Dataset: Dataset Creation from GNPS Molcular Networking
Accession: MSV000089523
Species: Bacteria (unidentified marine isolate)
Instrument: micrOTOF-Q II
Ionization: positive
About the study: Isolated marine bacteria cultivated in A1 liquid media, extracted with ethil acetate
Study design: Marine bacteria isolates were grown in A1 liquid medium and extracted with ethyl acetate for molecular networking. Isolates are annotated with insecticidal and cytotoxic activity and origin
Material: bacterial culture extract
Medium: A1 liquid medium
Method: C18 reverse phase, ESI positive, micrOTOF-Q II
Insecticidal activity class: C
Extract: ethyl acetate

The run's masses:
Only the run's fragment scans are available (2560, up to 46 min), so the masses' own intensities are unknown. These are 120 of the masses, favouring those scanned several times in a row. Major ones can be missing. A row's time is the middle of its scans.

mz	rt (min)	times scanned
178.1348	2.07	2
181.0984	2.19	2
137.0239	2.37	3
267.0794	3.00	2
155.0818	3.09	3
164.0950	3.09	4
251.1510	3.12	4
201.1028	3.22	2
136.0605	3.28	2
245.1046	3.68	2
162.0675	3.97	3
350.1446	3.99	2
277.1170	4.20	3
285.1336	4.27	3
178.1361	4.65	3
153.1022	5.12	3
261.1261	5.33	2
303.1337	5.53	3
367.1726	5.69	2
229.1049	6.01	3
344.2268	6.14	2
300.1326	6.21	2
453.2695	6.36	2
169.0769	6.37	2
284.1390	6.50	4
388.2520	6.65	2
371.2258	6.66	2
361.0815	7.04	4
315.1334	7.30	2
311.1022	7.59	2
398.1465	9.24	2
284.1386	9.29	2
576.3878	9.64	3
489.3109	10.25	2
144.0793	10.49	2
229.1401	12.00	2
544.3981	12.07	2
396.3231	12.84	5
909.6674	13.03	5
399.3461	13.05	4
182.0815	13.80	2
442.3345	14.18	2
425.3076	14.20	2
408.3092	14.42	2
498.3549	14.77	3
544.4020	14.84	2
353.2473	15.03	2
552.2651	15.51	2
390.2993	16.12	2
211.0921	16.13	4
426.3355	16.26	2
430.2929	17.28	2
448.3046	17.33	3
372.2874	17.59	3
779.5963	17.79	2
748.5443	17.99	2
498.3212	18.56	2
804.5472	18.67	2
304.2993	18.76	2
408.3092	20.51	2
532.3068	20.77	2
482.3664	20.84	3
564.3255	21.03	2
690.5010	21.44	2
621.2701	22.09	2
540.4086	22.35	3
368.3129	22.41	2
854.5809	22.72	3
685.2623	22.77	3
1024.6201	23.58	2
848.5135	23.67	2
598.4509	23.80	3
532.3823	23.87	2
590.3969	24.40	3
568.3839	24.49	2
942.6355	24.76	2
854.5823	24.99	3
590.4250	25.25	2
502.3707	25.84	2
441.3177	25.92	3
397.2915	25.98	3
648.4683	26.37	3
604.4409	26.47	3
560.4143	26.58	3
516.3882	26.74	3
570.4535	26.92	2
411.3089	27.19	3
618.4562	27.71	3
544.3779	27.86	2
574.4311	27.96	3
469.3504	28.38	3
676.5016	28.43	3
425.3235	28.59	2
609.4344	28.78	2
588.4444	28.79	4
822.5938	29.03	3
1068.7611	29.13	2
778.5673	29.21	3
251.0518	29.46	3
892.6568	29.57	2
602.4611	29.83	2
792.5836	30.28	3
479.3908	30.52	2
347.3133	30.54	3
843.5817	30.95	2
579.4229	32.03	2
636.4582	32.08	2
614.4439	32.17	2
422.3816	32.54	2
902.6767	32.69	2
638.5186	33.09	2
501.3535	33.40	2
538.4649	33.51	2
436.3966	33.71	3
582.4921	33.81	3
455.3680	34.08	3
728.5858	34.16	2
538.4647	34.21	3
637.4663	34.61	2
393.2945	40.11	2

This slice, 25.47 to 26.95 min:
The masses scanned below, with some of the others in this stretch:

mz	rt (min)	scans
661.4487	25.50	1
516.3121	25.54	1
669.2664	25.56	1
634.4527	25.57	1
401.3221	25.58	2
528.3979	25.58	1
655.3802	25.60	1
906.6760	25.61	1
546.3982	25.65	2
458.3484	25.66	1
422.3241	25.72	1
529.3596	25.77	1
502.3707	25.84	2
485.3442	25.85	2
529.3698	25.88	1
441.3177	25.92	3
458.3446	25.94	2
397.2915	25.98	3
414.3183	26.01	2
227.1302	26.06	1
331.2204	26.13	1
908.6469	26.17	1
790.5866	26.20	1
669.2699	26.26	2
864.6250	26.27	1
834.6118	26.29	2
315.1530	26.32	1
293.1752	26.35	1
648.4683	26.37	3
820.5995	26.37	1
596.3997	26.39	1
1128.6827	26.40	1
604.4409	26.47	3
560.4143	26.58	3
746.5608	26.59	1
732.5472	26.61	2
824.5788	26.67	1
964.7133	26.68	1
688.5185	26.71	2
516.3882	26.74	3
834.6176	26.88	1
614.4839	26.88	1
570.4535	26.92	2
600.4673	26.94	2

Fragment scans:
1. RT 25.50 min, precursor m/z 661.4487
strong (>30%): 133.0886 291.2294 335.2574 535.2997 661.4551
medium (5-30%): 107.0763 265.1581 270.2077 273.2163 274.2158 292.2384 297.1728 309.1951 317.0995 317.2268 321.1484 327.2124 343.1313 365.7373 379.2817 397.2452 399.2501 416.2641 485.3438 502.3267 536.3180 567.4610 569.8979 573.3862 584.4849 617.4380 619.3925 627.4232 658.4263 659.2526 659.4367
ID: Best ion formula, uncertain: C35H65O11+. This ion alone may not settle the call. Estimated probability 0.69.
Fragment ions: 661.4551: precursor | 485.3438: C27H49O7+ (C8H16O4 lost) | 397.2452: C18H37O9+ | 379.2817: C23H39O4+ | 335.2574: C21H35O3+ | 321.1484: C21H21O3+ | 317.2268: C24H29+ | 317.0995: C17H17O6+ | 291.2294: C19H31O2+ | 265.1581: C19H21O+

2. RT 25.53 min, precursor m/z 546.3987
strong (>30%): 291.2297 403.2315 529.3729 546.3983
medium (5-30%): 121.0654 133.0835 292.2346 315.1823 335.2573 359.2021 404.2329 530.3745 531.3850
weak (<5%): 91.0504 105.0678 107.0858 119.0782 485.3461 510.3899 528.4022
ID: Ion C29H56NO8+, likely [M+NH4]+ of C29H52O8; structure open. Estimated probability 0.89. Likely class: Benzene and substituted derivatives.
Possible structures for C29H52O8 [M+NH4]+ (probability): CCCCCCC(C)(C)c1ccc(OCCOCCOCCOCCOCCOCCOCCO)cc1 0.08 | CCCCCCCCCc1ccc(OCCOCCOCCOCCOCCOCCOCCO)cc1 0.05 | none of these 0.87
Fragment ions: 546.3983: precursor | 529.3729: C29H53O8+ (NH3 lost) | 403.2315: C20H35O8+ (C9H21N lost) | 359.2021: C18H31O7+ (C11H25NO lost) | 315.1823: C16H27O6+ | 291.2297: C19H31O2+ | 121.0654: C8H9O+ | 105.0678: C8H9+

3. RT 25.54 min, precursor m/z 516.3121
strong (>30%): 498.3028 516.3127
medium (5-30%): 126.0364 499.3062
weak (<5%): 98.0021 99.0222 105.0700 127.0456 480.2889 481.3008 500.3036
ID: Precursor loses H2O to 498.3028. Ranked ion formulas (unconfirmed): C28H47NNaO4S+, score 0.08. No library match.

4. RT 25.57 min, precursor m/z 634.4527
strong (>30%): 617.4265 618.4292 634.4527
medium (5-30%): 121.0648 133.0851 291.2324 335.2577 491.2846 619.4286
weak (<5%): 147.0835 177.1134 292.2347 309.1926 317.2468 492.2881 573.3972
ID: [M+NH4]+ of C33H60O10; best candidate, uncertain: Nonoxynol-9, CCCCCCCCCc1ccc(OCCOCCOCCOCCOCCOCCOCCOCCOCCO)cc1. Estimated probability 0.53.
Possible structures for C33H60O10 [M+NH4]+ (probability): Nonoxynol-9, CCCCCCCCCc1ccc(OCCOCCOCCOCCOCCOCCOCCOCCOCCO)cc1 0.53 | CCC(C)CCC(CC)c1ccc(OCCOCCOCCOCCOCCOCCOCCOCCOCCO)cc1 0.08 | CCC(C)CC(C)(CC)c1ccc(OCCOCCOCCOCCOCCOCCOCCOCCOCCO)cc1 0.07 | CCCCCCC(C)(C)c1ccc(OCCOCCOCCOCCOCCOCCOCCOCCOCCO)cc1 0.03 | none of these 0.29
Fragment ions: 634.4527: precursor | 617.4265: C33H61O10+ (NH3 lost) | 491.2846: C24H43O10+ (C9H21N lost) | 335.2577: C21H35O3+ | 291.2324: C19H31O2+ | 133.0851: C6H13O3+ | 121.0648: C8H9O+

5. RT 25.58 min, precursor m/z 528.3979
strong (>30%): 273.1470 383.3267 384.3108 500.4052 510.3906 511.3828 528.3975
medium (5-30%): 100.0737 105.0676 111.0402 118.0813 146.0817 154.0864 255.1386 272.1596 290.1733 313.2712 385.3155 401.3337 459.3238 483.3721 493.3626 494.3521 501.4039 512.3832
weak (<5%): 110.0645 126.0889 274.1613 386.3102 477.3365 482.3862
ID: Ion C28H54N3O6+, likely [M+H]+ of C28H53N3O6; structure open. Estimated probability 0.82.
Fragment ions: 528.3975: precursor | 510.3906: C28H52N3O5+ (H2O lost) | 500.4052: C27H54N3O5+ (CO lost) | 494.3521: C27H48N3O5+ | 493.3626: C28H49N2O5+ (H2O + NH3 lost) | 483.3721: C27H51N2O5+ (CH3NO lost) | 401.3337: C22H45N2O4+ (C6H9NO2 lost) | 384.3108: C22H42NO4+ (C6H12N2O2 lost) | 313.2712: C19H37O3+ | 290.1733: C17H24NO3+ | 273.1470: C17H21O3+ | 272.1596: C12H22N3O4+ | 255.1386: C17H19O2+ | 154.0864: C8H12NO2+ | 146.0817: C6H12NO3+ | 105.0676: C8H9+ | 100.0737: C5H10NO+

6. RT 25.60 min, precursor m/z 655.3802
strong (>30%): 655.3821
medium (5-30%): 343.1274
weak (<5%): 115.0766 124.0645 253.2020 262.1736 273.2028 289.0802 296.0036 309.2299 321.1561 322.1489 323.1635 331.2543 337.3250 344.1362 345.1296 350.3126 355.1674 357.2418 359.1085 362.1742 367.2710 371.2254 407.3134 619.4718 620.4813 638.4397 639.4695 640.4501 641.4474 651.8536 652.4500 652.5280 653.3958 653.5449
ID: Elutes with scan 4, and the two masses fit one molecule, C33H60O10, as [M+NH4]+ there and [M+K]+ here. Likely Nonoxynol-9, CCCCCCCCCc1ccc(OCCOCCOCCOCCOCCOCCOCCOCCOCCO)cc1 or a close isomer (C33H60O10, [M+K]+). This ion alone may not settle the call. Estimated probability 0.74.
Fragment ions: 655.3821: precursor | 407.3134: C25H43O4+ | 371.2254: C16H35O9+ | 321.1561: C14H25O8+ | 289.0802: C14H18KO4+ | 273.2028: C15H29O4+ | 115.0766: C6H11O2+

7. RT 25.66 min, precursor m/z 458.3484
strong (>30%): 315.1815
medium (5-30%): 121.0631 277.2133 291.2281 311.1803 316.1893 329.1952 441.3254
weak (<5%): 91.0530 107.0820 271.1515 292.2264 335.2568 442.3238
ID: Ion C25H48NO6+, likely [M+NH4]+ of C25H44O6; structure open. Estimated probability 0.85.
Possible structures for C25H44O6 [M+NH4]+ (probability): CCCCCCC(C)(C)c1ccc(OCCOCCOCCOCCOCCO)cc1 0.25 | CCCCCCCCCc1ccc(OCCOCCOCCOCCOCCO)cc1 0.11 | CCCCCC(C)(CC)c1ccc(OCCOCCOCCOCCOCCO)cc1 0.04 | none of these 0.60
Fragment ions: 329.1952: C17H29O6+ (C8H19N lost) | 315.1815: C16H27O6+ (C9H21N lost) | 271.1515: C14H23O5+ (C11H25NO lost) | 121.0631: C8H9O+

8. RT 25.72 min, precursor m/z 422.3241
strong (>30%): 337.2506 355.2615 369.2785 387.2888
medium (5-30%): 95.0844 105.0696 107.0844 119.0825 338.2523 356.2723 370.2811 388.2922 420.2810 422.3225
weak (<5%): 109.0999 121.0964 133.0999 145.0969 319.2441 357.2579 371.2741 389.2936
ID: Ion C25H44NO4+, likely [M+NH4]+ of C25H40O4; structure open. Estimated probability 0.96. Likely class: Steroids and steroid derivatives.
Possible structures for C25H40O4 [M+NH4]+ (probability): COC(=O)CCC(C)C1CCC2C3CCC4CC(=O)CCC4(C)C3CC(O)C12C 0.24 | 7b-Hydroxy-3-oxo-5b-cholan-24-oate, COC(=O)CCC(C)C1CCC2C3C(O)CC4CC(=O)CCC4(C)C3CCC12C 0.09 | COC(=O)CCC(C)C1CCC2C3CCC4CC(O)CCC4(C)C3C3OC3C12C 0.08 | COC(=O)CCC(C)C1CCC2C3CCC4CC(O)CCC4(C)C34OC4CC12C 0.06 | none of these 0.53
Fragment ions: 422.3225: precursor | 387.2888: C25H39O3+ (H2O + NH3 lost) | 369.2785: C25H37O2+ (2 H2O + NH3 lost) | 355.2615: C24H35O2+ | 337.2506: C24H33O+ | 319.2441: C24H31+ | 107.0844: C8H11+ | 105.0696: C8H9+ | 95.0844: C7H11+

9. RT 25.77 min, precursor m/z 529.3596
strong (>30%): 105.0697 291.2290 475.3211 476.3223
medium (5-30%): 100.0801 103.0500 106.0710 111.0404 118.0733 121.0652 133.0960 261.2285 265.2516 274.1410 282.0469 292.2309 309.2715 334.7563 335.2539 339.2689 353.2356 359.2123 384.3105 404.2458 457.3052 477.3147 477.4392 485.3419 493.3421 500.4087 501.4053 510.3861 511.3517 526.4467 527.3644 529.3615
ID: Precursor loses 3 H2O to 475.3211. No confident formula. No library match.

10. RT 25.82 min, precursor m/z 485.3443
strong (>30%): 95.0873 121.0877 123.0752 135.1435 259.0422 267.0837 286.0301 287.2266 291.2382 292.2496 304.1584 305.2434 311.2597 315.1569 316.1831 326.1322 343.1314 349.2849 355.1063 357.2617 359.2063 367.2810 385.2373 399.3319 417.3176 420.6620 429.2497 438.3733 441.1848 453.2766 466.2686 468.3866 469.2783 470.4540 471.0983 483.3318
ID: Best ion formula, uncertain: C27H49O7+. This ion alone may not settle the call. Much of the strong signal is not assigned to this ion.

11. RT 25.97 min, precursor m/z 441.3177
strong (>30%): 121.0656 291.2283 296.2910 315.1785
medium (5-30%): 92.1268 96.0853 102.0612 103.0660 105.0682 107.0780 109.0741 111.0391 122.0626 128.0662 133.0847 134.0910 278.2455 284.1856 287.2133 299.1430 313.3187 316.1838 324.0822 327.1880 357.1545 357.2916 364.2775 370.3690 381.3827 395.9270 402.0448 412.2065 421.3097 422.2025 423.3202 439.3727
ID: Best ion formula, uncertain: C25H45O6+. This ion alone may not settle the call.

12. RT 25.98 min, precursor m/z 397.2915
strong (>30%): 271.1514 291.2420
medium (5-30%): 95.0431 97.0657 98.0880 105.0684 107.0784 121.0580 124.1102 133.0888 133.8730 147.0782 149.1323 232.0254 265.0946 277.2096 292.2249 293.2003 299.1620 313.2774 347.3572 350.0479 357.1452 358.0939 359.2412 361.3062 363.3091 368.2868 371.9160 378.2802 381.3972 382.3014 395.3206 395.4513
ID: Best ion formula, uncertain: C23H41O5+. This ion alone may not settle the call.

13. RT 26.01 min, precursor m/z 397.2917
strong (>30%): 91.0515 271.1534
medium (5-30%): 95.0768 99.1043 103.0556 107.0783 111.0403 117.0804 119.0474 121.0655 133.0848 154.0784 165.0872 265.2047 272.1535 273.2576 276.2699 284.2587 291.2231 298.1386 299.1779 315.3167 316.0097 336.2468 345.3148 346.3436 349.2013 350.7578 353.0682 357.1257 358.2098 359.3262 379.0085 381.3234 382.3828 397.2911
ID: Best ion formula, uncertain: C23H41O5+. This ion alone may not settle the call.

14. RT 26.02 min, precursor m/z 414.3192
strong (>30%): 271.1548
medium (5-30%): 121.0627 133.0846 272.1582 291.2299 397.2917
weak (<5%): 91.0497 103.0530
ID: Tentatively CCCCCCC(C)(C)c1ccc(OCCOCCOCCOCCO)cc1 or a related isomer (C23H40O5, [M+NH4]+). Estimated probability 0.51.
Possible structures for C23H40O5 [M+NH4]+ (probability): CCCCCCC(C)(C)c1ccc(OCCOCCOCCOCCO)cc1 0.41 | none of these 0.59
Fragment ions: 397.2917: C23H41O5+ (NH3 lost) | 271.1548: C14H23O5+ (C9H21N lost) | 121.0627: C8H9O+ | 103.0530: C8H7+

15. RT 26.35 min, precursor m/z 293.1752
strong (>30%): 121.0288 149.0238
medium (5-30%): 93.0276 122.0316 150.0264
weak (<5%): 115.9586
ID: Ion C17H25O4+, likely [M+H]+ of C17H24O4; structure open. Estimated probability 0.99. Likely class: Benzene and substituted derivatives.
Fragment ions: 149.0238: C8H5O3+ (C9H20O lost) | 121.0288: C7H5O2+ (C10H20O2 lost)

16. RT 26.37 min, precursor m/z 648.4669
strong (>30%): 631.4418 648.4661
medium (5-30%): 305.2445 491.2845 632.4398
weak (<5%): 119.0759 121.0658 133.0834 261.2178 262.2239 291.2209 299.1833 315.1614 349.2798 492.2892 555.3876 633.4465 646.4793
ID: The ion is C34H66NO10+. Estimated probability 0.93.
Fragment ions: 648.4661: precursor | 632.4398: C33H62NO10+ (CH4 lost) | 631.4418: C34H63O10+ (NH3 lost) | 555.3876: C31H55O8+ | 491.2845: C24H43O10+ (C10H23N lost) | 305.2445: C20H33O2+ | 299.1833: C16H27O5+ | 261.2178: C18H29O+ | 121.0658: C8H9O+

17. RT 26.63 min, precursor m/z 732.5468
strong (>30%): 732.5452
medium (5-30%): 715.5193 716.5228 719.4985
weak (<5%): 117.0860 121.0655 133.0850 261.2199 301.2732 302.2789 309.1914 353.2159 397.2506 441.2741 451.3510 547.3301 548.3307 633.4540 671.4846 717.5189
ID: Precursor loses NH3 to 715.5193. Ranked ion formulas (unconfirmed): C42H74N3O7+, score 0.20; C49H70N3O2+, score 0.13; C43H74NO8+, score 0.11. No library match.

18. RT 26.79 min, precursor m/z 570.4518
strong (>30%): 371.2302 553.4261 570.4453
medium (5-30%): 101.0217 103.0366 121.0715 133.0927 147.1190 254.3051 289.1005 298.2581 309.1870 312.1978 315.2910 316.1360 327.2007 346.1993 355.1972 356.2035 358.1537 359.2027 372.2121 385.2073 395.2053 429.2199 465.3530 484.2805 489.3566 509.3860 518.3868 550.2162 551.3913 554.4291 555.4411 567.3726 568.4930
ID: Precursor loses NH3 to 553.4261. By mass alone: 103.0366 C4H7O3+. No confident formula. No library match.

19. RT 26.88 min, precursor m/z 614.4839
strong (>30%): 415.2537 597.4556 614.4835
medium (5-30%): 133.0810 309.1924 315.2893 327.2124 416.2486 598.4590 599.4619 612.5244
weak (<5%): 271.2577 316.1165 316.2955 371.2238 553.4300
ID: Ion C31H68NO10+, likely [M+NH4]+ of C31H64O10; structure open. Estimated probability 0.92. Likely class: Organooxygen compounds.
Fragment ions: 614.4835: precursor | 597.4556: C31H65O10+ (NH3 lost) | 416.2486: C17H38NO10+ (C14H30 lost) | 415.2537: C18H39O10+ (C13H29N lost) | 371.2238: C16H35O9+ | 315.2893: C19H39O3+

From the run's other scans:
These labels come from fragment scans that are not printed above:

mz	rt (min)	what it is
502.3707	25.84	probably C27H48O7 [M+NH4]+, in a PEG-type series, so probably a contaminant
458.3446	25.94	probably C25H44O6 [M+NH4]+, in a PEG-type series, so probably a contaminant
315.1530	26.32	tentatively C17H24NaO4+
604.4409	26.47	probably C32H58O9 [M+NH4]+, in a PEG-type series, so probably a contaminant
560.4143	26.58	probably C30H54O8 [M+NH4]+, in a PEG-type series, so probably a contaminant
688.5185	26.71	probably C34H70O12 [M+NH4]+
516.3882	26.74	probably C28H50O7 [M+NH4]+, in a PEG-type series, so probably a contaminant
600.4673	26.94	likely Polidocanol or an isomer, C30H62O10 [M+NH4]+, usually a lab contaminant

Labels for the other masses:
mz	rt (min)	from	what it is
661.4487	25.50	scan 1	tentatively C35H65O11+
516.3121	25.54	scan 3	no label
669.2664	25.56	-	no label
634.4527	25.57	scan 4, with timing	probably [M+NH4]+ of the molecule that gives 655.3802 (likely Nonoxynol-9 or an isomer), usually a lab contaminant
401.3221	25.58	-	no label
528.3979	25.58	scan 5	probably C28H53N3O6 [M+H]+
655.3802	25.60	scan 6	likely Nonoxynol-9 or an isomer, C33H60O10 [M+K]+, usually a lab contaminant
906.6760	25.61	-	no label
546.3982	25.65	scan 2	probably C29H52O8 [M+NH4]+, in a PEG-type series, so probably a contaminant
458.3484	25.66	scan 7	probably C25H44O6 [M+NH4]+
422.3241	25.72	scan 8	probably C25H40O4 [M+NH4]+
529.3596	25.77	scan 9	no label
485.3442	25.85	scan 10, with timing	probably [M+H]+ of the molecule that gives 502.3707 (C27H48O7), in a PEG-type series, so probably a contaminant
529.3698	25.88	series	likely an ethoxylated polymer, in a series with steps of C2H4O
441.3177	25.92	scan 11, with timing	probably [M+H]+ of the molecule that gives 458.3446 (C25H44O6), in a PEG-type series, so probably a contaminant
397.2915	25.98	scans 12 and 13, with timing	probably [M+H]+ of the molecule that gives 414.3183 (tentatively CCCCCCC(C)(C)c1ccc(OCCOCCOCCOCCO)cc1 or an isomer), usually a lab contaminant
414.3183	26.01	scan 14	tentatively CCCCCCC(C)(C)c1ccc(OCCOCCOCCOCCO)cc1 or an isomer, C23H40O5 [M+NH4]+, usually a lab contaminant
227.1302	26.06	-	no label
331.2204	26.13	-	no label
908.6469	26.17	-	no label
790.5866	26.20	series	likely an ethoxylated polymer, in a series with steps of C2H4O
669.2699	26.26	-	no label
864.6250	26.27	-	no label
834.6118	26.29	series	likely an ethoxylated polymer, in a series with steps of C2H4O
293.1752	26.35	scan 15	probably C17H24O4 [M+H]+
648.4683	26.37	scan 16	C34H66NO10+, in a PEG-type series, so probably a contaminant
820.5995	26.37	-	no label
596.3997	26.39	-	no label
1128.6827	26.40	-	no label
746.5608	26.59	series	likely an ethoxylated polymer, in a series with steps of C2H4O
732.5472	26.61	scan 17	no label
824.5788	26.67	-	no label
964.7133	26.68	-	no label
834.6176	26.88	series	likely an ethoxylated polymer, in a series with steps of C2H4O
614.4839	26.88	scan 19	probably C31H64O10 [M+NH4]+, in a PEG-type series, so probably a contaminant
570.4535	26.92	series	likely an ethoxylated polymer, in a series with steps of C2H4O

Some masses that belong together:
- At 25.60 min, 2 masses probably come from one molecule, likely Nonoxynol-9 or an isomer (C33H60O10), usually a lab contaminant: 655.3802 [M+K]+ and 634.4527 [M+NH4]+.
- At 25.84 min, 2 masses probably come from one molecule, C27H48O7, in a PEG-type series, so probably a contaminant: 502.3707 [M+NH4]+ and 485.3442 [M+H]+.
- At 25.94 min, 2 masses probably come from one molecule, C25H44O6, in a PEG-type series, so probably a contaminant: 458.3446 [M+NH4]+ and 441.3177 [M+H]+.
- At 26.01 min, 2 masses probably come from one molecule, tentatively CCCCCCC(C)(C)c1ccc(OCCOCCOCCOCCO)cc1 or an isomer (C23H40O5), usually a lab contaminant: 414.3183 [M+NH4]+ and 397.2915 [M+H]+.